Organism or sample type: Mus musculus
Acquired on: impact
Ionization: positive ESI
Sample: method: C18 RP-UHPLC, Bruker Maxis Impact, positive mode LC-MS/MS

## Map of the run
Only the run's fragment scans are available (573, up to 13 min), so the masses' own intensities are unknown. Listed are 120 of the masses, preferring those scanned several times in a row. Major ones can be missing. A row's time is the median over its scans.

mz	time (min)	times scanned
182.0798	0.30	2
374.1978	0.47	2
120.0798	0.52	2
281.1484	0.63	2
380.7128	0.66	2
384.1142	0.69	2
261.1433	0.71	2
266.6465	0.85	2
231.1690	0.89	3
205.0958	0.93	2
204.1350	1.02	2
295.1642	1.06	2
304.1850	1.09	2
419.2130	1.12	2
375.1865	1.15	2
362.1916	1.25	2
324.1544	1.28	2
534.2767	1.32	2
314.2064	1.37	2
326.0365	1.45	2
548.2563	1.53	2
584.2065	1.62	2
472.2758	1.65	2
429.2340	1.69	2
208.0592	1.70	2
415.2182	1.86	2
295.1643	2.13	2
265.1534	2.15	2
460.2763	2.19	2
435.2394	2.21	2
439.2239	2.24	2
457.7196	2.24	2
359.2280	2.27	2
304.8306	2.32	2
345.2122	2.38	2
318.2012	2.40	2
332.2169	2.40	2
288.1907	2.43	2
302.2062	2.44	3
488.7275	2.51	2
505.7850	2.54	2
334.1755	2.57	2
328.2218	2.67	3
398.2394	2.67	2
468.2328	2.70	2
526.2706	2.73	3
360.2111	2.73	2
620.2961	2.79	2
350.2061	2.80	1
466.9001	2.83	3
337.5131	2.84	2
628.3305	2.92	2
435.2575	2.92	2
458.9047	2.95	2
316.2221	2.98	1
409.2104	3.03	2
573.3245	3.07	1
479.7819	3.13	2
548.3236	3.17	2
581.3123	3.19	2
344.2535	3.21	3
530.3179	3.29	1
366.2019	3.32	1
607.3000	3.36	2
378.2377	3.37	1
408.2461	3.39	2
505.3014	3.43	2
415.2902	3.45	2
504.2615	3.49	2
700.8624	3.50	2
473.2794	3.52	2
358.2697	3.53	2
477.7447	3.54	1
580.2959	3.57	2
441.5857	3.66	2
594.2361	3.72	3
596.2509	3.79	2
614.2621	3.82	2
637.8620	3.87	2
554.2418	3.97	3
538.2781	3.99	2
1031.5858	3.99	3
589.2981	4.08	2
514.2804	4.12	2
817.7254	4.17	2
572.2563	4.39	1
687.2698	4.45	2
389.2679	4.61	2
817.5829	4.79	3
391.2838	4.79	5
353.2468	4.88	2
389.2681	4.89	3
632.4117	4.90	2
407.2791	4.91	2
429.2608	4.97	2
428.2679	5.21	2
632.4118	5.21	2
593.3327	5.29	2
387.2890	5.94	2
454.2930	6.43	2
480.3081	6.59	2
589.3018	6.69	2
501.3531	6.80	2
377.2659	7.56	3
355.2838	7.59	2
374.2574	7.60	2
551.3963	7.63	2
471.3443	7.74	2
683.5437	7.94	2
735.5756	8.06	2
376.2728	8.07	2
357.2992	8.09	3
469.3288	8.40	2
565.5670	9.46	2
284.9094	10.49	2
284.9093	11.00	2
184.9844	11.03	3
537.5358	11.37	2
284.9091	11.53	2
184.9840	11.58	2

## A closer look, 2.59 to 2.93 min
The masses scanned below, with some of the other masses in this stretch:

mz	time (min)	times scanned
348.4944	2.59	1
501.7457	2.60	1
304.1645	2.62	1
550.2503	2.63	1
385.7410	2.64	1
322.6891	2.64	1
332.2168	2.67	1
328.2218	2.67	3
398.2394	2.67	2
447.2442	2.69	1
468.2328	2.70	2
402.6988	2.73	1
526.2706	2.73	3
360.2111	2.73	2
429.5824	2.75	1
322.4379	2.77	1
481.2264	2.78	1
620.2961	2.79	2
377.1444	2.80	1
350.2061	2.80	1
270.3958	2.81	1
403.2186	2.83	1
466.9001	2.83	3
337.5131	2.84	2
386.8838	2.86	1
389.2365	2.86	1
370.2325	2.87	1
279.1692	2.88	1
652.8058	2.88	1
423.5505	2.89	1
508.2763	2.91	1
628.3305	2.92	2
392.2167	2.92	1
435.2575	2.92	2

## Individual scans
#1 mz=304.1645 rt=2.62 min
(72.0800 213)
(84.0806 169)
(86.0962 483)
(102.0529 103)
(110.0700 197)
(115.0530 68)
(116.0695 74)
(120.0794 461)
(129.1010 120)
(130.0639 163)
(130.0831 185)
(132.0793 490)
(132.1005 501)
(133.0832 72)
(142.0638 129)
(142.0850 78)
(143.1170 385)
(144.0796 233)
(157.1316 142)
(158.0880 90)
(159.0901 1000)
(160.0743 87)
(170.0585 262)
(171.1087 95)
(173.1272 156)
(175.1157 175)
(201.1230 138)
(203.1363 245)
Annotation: [M+H]+ of C16H21N3O3; a weak lead is tryptophylvaline, CC(C)C(NC(=O)C(N)Cc1c[nH]c2ccccc12)C(=O)O or something close to it.
Peaks:
  72.0800 = C4H10N+
  84.0806 = C5H10N+
  86.0962 = C5H12N+
  102.0529 = C4H8NO2+
  110.0700 = C5H8N3+
  115.0530 = C9H7+
  116.0695 = C5H10NO2+
  130.0639 = C9H8N+
  132.0793 = C9H10N+
  132.1005 = C6H14NO2+
  142.0638 = C10H8N+
  142.0850 = C7H12NO2+
  143.1170 = C7H15N2O+
  144.0796 = C10H10N+
  157.1316 = C8H17N2O+
  159.0901 = C10H11N2+
  160.0743 = C10H10NO+
  170.0585 = C11H8NO+
  173.1272 = C8H17N2O2+
  201.1230 = C9H17N2O3+

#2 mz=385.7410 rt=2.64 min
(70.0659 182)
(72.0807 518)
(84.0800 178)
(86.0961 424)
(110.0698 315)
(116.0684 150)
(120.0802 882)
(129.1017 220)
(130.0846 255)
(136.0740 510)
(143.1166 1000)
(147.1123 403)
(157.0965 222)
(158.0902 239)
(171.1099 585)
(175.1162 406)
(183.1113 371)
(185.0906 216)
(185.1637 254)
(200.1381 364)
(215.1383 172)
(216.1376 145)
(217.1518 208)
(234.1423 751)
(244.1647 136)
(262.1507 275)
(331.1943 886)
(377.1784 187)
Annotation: Small ions: 86.0961 C5H12N+, 84.0800 C5H10N+, 72.0807 C4H10N+. Often a marker: 86.0961 (leucine or isoleucine immonium), 84.0800 (lysine or pipecolate immonium); isomers are possible.

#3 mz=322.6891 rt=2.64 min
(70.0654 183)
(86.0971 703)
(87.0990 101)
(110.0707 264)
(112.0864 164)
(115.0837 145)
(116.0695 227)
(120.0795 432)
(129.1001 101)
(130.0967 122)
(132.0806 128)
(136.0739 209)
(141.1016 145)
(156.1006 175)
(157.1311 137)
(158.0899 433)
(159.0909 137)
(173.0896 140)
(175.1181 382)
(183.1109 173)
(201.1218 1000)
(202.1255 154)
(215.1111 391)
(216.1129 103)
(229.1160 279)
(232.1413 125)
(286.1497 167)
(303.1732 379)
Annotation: Small ions: 116.0695 C5H10NO2+, 86.0971 C5H12N+, 70.0654 C4H8N+. Often a marker: 86.0971 (leucine or isoleucine immonium), 70.0654 (proline immonium); isomers are possible.

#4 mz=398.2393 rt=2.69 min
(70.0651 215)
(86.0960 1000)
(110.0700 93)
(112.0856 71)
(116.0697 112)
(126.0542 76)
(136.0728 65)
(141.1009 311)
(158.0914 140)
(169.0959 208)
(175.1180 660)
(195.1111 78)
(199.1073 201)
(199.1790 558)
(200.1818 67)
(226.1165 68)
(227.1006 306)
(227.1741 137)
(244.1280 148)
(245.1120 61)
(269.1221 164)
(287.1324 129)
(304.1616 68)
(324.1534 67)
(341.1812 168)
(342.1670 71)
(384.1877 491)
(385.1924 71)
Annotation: Small ions: 116.0697 C5H10NO2+, 86.0960 C5H12N+, 70.0651 C4H8N+. Often a marker: 86.0960 (leucine or isoleucine immonium), 70.0651 (proline immonium); isomers are possible.

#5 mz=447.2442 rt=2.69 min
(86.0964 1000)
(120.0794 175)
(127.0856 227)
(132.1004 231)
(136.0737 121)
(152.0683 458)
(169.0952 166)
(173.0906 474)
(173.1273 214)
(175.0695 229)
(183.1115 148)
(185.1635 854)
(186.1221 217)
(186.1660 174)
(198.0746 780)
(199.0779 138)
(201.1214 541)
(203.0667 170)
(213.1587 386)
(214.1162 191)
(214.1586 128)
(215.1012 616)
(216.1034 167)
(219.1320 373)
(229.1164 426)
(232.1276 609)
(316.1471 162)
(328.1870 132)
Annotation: Ion C19H35N4O8+, likely [M+H]+ of C19H34N4O8; structure open. This scan alone may not settle the call.
Peaks:
  86.0964 = C5H12N+
  127.0856 = C6H11N2O+
  132.1004 = C6H14NO2+
  136.0737 = C8H10NO+
  169.0952 = C8H13N2O2+
  173.0906 = C7H13N2O3+
  173.1273 = C8H17N2O2+
  175.0695 = C6H11N2O4+
  183.1115 = C9H15N2O2+
  185.1635 = C10H21N2O+
  186.1221 = C8H16N3O2+
  198.0746 = C9H12NO4+
  201.1214 = C9H17N2O3+
  203.0667 = C10H9N3O2+•
  213.1587 = C11H21N2O2+
  214.1162 = C9H16N3O3+
  214.1586 = C15H20N+
  215.1012 = C9H15N2O4+
  219.1320 = C9H19N2O4+
  229.1164 = C10H17N2O4+
  232.1276 = C9H18N3O4+
  316.1471 = C13H22N3O6+

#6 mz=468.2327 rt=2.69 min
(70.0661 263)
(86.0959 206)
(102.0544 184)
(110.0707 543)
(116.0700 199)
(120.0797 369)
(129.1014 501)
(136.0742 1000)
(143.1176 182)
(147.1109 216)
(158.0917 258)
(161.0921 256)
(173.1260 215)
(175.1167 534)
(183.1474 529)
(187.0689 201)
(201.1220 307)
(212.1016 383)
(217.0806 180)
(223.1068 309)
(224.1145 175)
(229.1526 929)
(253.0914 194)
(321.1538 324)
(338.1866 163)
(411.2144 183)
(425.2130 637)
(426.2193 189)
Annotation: Formula candidates: C22H34N3O8+, score 0.09. Small ions: 147.1109 C6H15N2O2+, 143.1176 C7H15N2O+, 116.0700 C5H10NO2+, 102.0544 C4H8NO2+, 86.0959 C5H12N+. Often a marker: 86.0959 (leucine or isoleucine immonium); isomers are possible.

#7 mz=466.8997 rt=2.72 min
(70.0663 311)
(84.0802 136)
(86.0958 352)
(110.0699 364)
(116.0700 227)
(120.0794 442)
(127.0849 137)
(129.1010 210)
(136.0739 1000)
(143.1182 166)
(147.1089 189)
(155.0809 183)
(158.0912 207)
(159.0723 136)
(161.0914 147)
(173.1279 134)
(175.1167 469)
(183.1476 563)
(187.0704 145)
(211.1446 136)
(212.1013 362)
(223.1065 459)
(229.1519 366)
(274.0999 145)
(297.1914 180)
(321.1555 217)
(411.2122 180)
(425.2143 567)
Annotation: Small ions: 116.0700 C5H10NO2+, 86.0958 C5H12N+, 84.0802 C5H10N+. Often a marker: 86.0958 (leucine or isoleucine immonium); isomers are possible.

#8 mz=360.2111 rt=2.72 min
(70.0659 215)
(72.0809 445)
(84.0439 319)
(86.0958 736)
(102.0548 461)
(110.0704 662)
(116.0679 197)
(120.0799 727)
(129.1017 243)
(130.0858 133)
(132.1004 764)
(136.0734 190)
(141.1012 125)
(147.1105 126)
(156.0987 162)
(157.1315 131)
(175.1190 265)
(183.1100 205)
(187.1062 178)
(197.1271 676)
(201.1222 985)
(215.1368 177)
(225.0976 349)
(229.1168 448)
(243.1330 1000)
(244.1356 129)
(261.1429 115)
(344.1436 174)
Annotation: Ion C16H30N3O6+, likely [M+H]+ of C16H29N3O6; structure open.
Ranked candidates for C16H29N3O6 [M+H]+:
  Val-Glu-Leu, CC(C)CC(NC(=O)C(CCC(=O)O)NC(=O)C(N)C(C)C)C(=O)O (11%)
  Glu-Leu-Val, CC(C)CC(NC(=O)C(N)CCC(=O)O)C(=O)NC(C(=O)O)C(C)C (6%)
  Val-Glu-Ile, CCC(C)C(NC(=O)C(CCC(=O)O)NC(=O)C(N)C(C)C)C(=O)O (6%)
  Glu-Val-Leu, CC(C)CC(NC(=O)C(NC(=O)C(N)CCC(=O)O)C(C)C)C(=O)O (4%)
  Glu-Ile-Val, CCC(C)C(NC(=O)C(N)CCC(=O)O)C(=O)NC(C(=O)O)C(C)C (3%)
  something else (70%)
Peaks:
  72.0809 = C4H10N+
  84.0439 = C4H6NO+
  86.0958 = C5H12N+
  102.0548 = C4H8NO2+
  110.0704 = C5H8N3+
  130.0858 = C6H12NO2+
  132.1004 = C6H14NO2+
  141.1012 = C7H13N2O+
  147.1105 = C6H15N2O2+
  157.1315 = C8H17N2O+
  183.1100 = C9H15N2O2+
  187.1062 = C8H15N2O3+
  197.1271 = C10H17N2O2+
  201.1222 = C9H17N2O3+
  215.1368 = C10H19N2O3+
  225.0976 = C11H15NO4+•
  229.1168 = C10H17N2O4+
  243.1330 = C11H19N2O4+
  261.1429 = C11H21N2O5+

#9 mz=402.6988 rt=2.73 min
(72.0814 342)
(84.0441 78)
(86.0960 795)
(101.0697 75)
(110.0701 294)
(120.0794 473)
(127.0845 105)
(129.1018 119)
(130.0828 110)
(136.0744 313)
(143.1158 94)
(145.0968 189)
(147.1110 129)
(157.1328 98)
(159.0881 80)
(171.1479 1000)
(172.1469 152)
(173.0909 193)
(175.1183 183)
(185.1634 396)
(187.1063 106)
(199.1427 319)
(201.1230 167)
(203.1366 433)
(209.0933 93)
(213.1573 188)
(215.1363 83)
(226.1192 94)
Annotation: Small ions: 147.1110 C6H15N2O2+, 101.0697 C4H9N2O+, 86.0960 C5H12N+, 84.0441 C4H6NO+, 72.0814 C4H10N+. Often a marker: 86.0960 (leucine or isoleucine immonium); isomers are possible.

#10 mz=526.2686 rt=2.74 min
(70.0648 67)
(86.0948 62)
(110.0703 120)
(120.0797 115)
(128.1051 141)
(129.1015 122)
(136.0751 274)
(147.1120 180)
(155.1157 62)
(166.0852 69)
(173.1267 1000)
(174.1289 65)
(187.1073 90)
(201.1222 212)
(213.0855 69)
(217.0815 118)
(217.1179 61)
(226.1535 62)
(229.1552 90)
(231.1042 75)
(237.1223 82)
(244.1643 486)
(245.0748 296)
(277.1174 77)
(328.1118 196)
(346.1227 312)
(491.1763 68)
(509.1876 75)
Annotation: Small ions: 86.0948 C5H12N+, 70.0648 C4H8N+.

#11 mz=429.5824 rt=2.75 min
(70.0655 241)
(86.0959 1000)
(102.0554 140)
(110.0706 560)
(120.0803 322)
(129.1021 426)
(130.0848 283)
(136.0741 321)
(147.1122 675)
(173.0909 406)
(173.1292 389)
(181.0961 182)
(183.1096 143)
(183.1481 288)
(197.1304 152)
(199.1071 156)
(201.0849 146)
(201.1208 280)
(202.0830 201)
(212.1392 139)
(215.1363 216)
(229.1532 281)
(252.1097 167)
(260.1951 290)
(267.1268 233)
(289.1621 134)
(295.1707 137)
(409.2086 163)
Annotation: Small ions: 102.0554 C4H8NO2+, 86.0959 C5H12N+, 70.0655 C4H8N+. Often a marker: 86.0959 (leucine or isoleucine immonium), 70.0655 (proline immonium); isomers are possible.

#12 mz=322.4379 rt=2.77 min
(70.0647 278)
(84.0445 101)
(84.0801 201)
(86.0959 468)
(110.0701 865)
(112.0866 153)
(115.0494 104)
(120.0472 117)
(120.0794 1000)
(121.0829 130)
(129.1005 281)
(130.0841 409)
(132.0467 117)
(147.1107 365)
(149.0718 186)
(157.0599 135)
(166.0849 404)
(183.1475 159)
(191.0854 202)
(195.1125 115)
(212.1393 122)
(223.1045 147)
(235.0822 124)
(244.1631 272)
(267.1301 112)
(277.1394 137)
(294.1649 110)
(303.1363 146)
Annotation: Small ions: 86.0959 C5H12N+, 84.0801 C5H10N+, 84.0445 C4H6NO+, 70.0647 C4H8N+. Often a marker: 86.0959 (leucine or isoleucine immonium), 84.0801 (lysine or pipecolate immonium), 70.0647 (proline immonium); isomers are possible.

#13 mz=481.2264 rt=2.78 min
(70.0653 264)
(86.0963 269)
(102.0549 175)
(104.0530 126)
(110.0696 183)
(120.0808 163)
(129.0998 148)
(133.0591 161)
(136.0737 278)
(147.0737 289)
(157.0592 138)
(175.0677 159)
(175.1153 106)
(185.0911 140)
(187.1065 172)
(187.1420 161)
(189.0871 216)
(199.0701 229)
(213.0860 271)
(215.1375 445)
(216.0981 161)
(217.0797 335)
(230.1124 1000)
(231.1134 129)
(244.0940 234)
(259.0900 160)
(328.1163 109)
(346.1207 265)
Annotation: Small ions: 157.0592 C6H9N2O3+, 102.0549 C4H8NO2+, 86.0963 C5H12N+, 70.0653 C4H8N+. Often a marker: 86.0963 (leucine or isoleucine immonium), 70.0653 (proline immonium); isomers are possible.

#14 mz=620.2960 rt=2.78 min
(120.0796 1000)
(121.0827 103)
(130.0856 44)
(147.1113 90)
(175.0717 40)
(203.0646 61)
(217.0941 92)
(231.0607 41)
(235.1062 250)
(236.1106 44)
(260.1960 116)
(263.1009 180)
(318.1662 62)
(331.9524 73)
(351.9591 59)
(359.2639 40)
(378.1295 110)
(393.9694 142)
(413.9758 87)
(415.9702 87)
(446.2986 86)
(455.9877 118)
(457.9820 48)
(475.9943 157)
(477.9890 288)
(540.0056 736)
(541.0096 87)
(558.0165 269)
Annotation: Small ions: 147.1113 C6H15N2O2+.

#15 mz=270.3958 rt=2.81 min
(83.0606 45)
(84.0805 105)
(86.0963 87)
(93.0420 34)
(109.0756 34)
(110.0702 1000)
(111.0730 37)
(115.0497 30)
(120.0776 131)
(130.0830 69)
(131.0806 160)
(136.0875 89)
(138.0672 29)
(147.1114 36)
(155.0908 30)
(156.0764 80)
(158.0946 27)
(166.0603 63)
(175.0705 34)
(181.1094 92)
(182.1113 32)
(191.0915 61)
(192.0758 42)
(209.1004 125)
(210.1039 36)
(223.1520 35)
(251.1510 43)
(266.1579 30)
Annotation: Unknown.

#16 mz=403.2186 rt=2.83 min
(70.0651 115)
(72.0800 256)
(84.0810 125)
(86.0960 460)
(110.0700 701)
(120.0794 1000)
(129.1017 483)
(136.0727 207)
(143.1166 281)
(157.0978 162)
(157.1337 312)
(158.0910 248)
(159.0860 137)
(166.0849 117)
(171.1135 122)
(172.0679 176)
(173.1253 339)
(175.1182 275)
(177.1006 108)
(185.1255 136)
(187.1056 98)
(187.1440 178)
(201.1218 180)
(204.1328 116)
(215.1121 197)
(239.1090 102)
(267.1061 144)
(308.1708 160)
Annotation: Ion C17H31N4O7+, likely [M+H]+ of C17H30N4O7; structure open. This scan alone may not settle the call.
Peaks:
  70.0651 = C4H8N+
  72.0800 = C4H10N+
  84.0810 = C5H10N+
  86.0960 = C5H12N+
  110.0700 = C5H8N3+
  143.1166 = C7H15N2O+
  158.0910 = C6H12N3O2+
  159.0860 = C5H11N4O2+
  166.0849 = C9H12NO2+
  175.1182 = C6H15N4O2+
  177.1006 = C10H13N2O+
  187.1056 = C8H15N2O3+
  187.1440 = C9H19N2O2+
  201.1218 = C9H17N2O3+
  204.1328 = C8H18N3O3+
  215.1121 = C8H15N4O3+
  308.1708 = C16H24N2O4+•

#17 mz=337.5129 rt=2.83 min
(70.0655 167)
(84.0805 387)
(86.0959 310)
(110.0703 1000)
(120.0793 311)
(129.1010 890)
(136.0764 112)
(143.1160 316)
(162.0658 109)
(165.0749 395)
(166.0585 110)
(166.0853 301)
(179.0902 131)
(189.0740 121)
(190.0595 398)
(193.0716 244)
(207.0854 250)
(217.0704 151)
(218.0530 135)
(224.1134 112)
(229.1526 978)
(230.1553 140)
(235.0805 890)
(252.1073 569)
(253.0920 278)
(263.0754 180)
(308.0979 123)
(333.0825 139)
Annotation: Small ions: 86.0959 C5H12N+, 84.0805 C5H10N+, 70.0655 C4H8N+. Often a marker: 86.0959 (leucine or isoleucine immonium), 84.0805 (lysine or pipecolate immonium), 70.0655 (proline immonium); isomers are possible.

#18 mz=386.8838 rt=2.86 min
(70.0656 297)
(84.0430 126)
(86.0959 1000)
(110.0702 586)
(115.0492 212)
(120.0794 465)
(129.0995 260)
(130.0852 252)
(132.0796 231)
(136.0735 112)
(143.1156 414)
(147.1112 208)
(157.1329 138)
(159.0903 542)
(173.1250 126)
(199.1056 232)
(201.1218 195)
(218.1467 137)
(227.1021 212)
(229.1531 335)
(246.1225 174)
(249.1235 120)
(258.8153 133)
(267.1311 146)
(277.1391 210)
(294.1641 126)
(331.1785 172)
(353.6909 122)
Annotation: Small ions: 159.0903 C10H11N2+, 147.1112 C6H15N2O2+, 132.0796 C9H10N+, 86.0959 C5H12N+, 70.0656 C4H8N+. Often a marker: 159.0903 (tryptophan immonium), 86.0959 (leucine or isoleucine immonium), 70.0656 (proline immonium); isomers are possible.

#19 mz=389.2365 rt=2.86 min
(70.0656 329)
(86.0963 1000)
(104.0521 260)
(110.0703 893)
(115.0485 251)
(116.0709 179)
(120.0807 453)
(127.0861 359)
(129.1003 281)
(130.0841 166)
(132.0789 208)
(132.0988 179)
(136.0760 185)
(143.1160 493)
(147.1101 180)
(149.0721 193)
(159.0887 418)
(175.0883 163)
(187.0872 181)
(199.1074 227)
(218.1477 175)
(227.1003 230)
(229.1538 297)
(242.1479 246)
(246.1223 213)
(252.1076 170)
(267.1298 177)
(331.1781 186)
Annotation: Ion C17H33N4O6+, likely [M+H]+ of C17H32N4O6; structure open. This scan alone may not settle the call.
Peaks:
  70.0656 = C4H8N+
  86.0963 = C5H12N+
  110.0703 = C5H8N3+
  115.0485 = C4H7N2O2+
  116.0709 = C5H10NO2+
  127.0861 = C6H11N2O+
  132.0789 = C9H10N+
  143.1160 = C7H15N2O+
  199.1074 = C9H15N2O3+
  218.1477 = C9H20N3O3+
  227.1003 = C10H15N2O4+
  229.1538 = C11H21N2O3+
  242.1479 = C11H20N3O3+
  246.1223 = C15H18O3+•
  267.1298 = C8H19N4O6+

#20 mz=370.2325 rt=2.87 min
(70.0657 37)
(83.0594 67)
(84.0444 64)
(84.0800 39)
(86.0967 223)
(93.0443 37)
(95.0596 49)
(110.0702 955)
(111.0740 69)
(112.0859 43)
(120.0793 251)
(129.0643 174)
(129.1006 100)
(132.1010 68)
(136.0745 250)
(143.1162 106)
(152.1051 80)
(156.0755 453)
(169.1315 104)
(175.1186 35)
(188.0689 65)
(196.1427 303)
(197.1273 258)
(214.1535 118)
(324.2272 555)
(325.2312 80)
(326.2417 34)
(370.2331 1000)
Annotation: Best ion formula, uncertain: C18H32N3O5+.
Peaks:
  83.0594 = C4H7N2+
  84.0444 = C4H6NO+
  84.0800 = C5H10N+
  86.0967 = C5H12N+
  95.0596 = C5H7N2+
  110.0702 = C5H8N3+
  112.0859 = C5H10N3+
  129.0643 = C5H9N2O2+
  132.1010 = C6H14NO2+
  136.0745 = C8H10NO+
  143.1162 = C7H15N2O+
  152.1051 = C9H14NO+
  156.0755 = C6H10N3O2+
  169.1315 = C9H17N2O+
  188.0689 = C11H10NO2+
  196.1427 = C10H18N3O+
  197.1273 = C10H17N2O2+
  214.1535 = C10H20N3O2+
  324.2272 = C17H30N3O3+
  370.2331 = C18H32N3O5+ (precursor)

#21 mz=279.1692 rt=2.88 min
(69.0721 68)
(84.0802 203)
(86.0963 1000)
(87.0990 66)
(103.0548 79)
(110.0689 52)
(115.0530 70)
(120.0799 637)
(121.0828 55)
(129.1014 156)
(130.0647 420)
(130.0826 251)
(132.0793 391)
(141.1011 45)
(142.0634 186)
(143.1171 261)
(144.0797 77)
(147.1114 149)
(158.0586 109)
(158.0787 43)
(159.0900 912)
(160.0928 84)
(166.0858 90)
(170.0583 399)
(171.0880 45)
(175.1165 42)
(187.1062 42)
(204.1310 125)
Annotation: [M+H]+ of C15H22N2O3; a weak lead is H-Leu-Phe-OH, CC(C)CC(N)C(=O)NC(Cc1ccccc1)C(=O)O or something close to it. Likely class: Carboxylic acids and derivatives. This scan alone may not settle the call.
Ranked candidates for C15H22N2O3 [M+H]+:
  H-Leu-Phe-OH, CC(C)CC(N)C(=O)NC(Cc1ccccc1)C(=O)O (24%)
  H-Ile-Phe, CCC(C)C(N)C(=O)NC(Cc1ccccc1)C(=O)O (8%)
  something else (68%)
Peaks:
  84.0802 = C5H10N+
  86.0963 = C5H12N+
  115.0530 = C9H7+
  130.0647 = C9H8N+
  132.0793 = C9H10N+
  141.1011 = C7H13N2O+
  142.0634 = C10H8N+
  143.1171 = C7H15N2O+
  144.0797 = C10H10N+
  147.1114 = C6H15N2O2+
  159.0900 = C10H11N2+
  166.0858 = C9H12NO2+
  187.1062 = C8H15N2O3+

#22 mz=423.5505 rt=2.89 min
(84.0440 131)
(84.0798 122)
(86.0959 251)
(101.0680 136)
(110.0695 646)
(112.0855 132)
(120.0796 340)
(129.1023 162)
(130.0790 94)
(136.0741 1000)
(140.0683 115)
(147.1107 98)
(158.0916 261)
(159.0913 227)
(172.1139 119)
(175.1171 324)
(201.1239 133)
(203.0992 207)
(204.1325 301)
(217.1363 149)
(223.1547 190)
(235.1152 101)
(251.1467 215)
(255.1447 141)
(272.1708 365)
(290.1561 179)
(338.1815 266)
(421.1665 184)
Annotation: Small ions: 147.1107 C6H15N2O2+, 86.0959 C5H12N+, 84.0798 C5H10N+, 84.0440 C4H6NO+. Often a marker: 86.0959 (leucine or isoleucine immonium); isomers are possible.

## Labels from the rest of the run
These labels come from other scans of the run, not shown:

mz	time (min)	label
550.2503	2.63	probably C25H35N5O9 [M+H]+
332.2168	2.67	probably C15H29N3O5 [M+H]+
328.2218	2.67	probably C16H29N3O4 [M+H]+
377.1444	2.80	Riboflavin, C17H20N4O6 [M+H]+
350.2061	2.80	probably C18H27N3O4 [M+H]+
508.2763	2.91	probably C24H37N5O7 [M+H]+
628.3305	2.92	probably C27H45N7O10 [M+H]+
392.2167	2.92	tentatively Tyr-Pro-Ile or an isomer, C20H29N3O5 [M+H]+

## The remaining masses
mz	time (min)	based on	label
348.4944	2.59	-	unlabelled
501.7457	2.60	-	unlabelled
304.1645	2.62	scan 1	tentatively tryptophylvaline or an isomer, C16H21N3O3 [M+H]+
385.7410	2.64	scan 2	unlabelled
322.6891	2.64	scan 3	unlabelled
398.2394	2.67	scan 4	unlabelled
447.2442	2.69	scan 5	probably C19H34N4O8 [M+H]+
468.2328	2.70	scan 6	unlabelled
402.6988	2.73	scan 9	unlabelled
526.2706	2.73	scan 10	unlabelled
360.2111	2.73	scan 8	probably C16H29N3O6 [M+H]+
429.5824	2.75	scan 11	unlabelled
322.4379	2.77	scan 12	unlabelled
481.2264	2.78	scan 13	unlabelled
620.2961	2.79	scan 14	unlabelled
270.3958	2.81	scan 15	unlabelled
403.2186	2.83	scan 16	probably C17H30N4O7 [M+H]+
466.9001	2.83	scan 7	unlabelled
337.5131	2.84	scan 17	unlabelled
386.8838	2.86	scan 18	unlabelled
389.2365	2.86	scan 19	probably C17H32N4O6 [M+H]+
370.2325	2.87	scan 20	tentatively C18H32N3O5+
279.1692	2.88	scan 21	tentatively H-Leu-Phe-OH or an isomer, C15H22N2O3 [M+H]+
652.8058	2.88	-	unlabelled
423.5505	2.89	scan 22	unlabelled
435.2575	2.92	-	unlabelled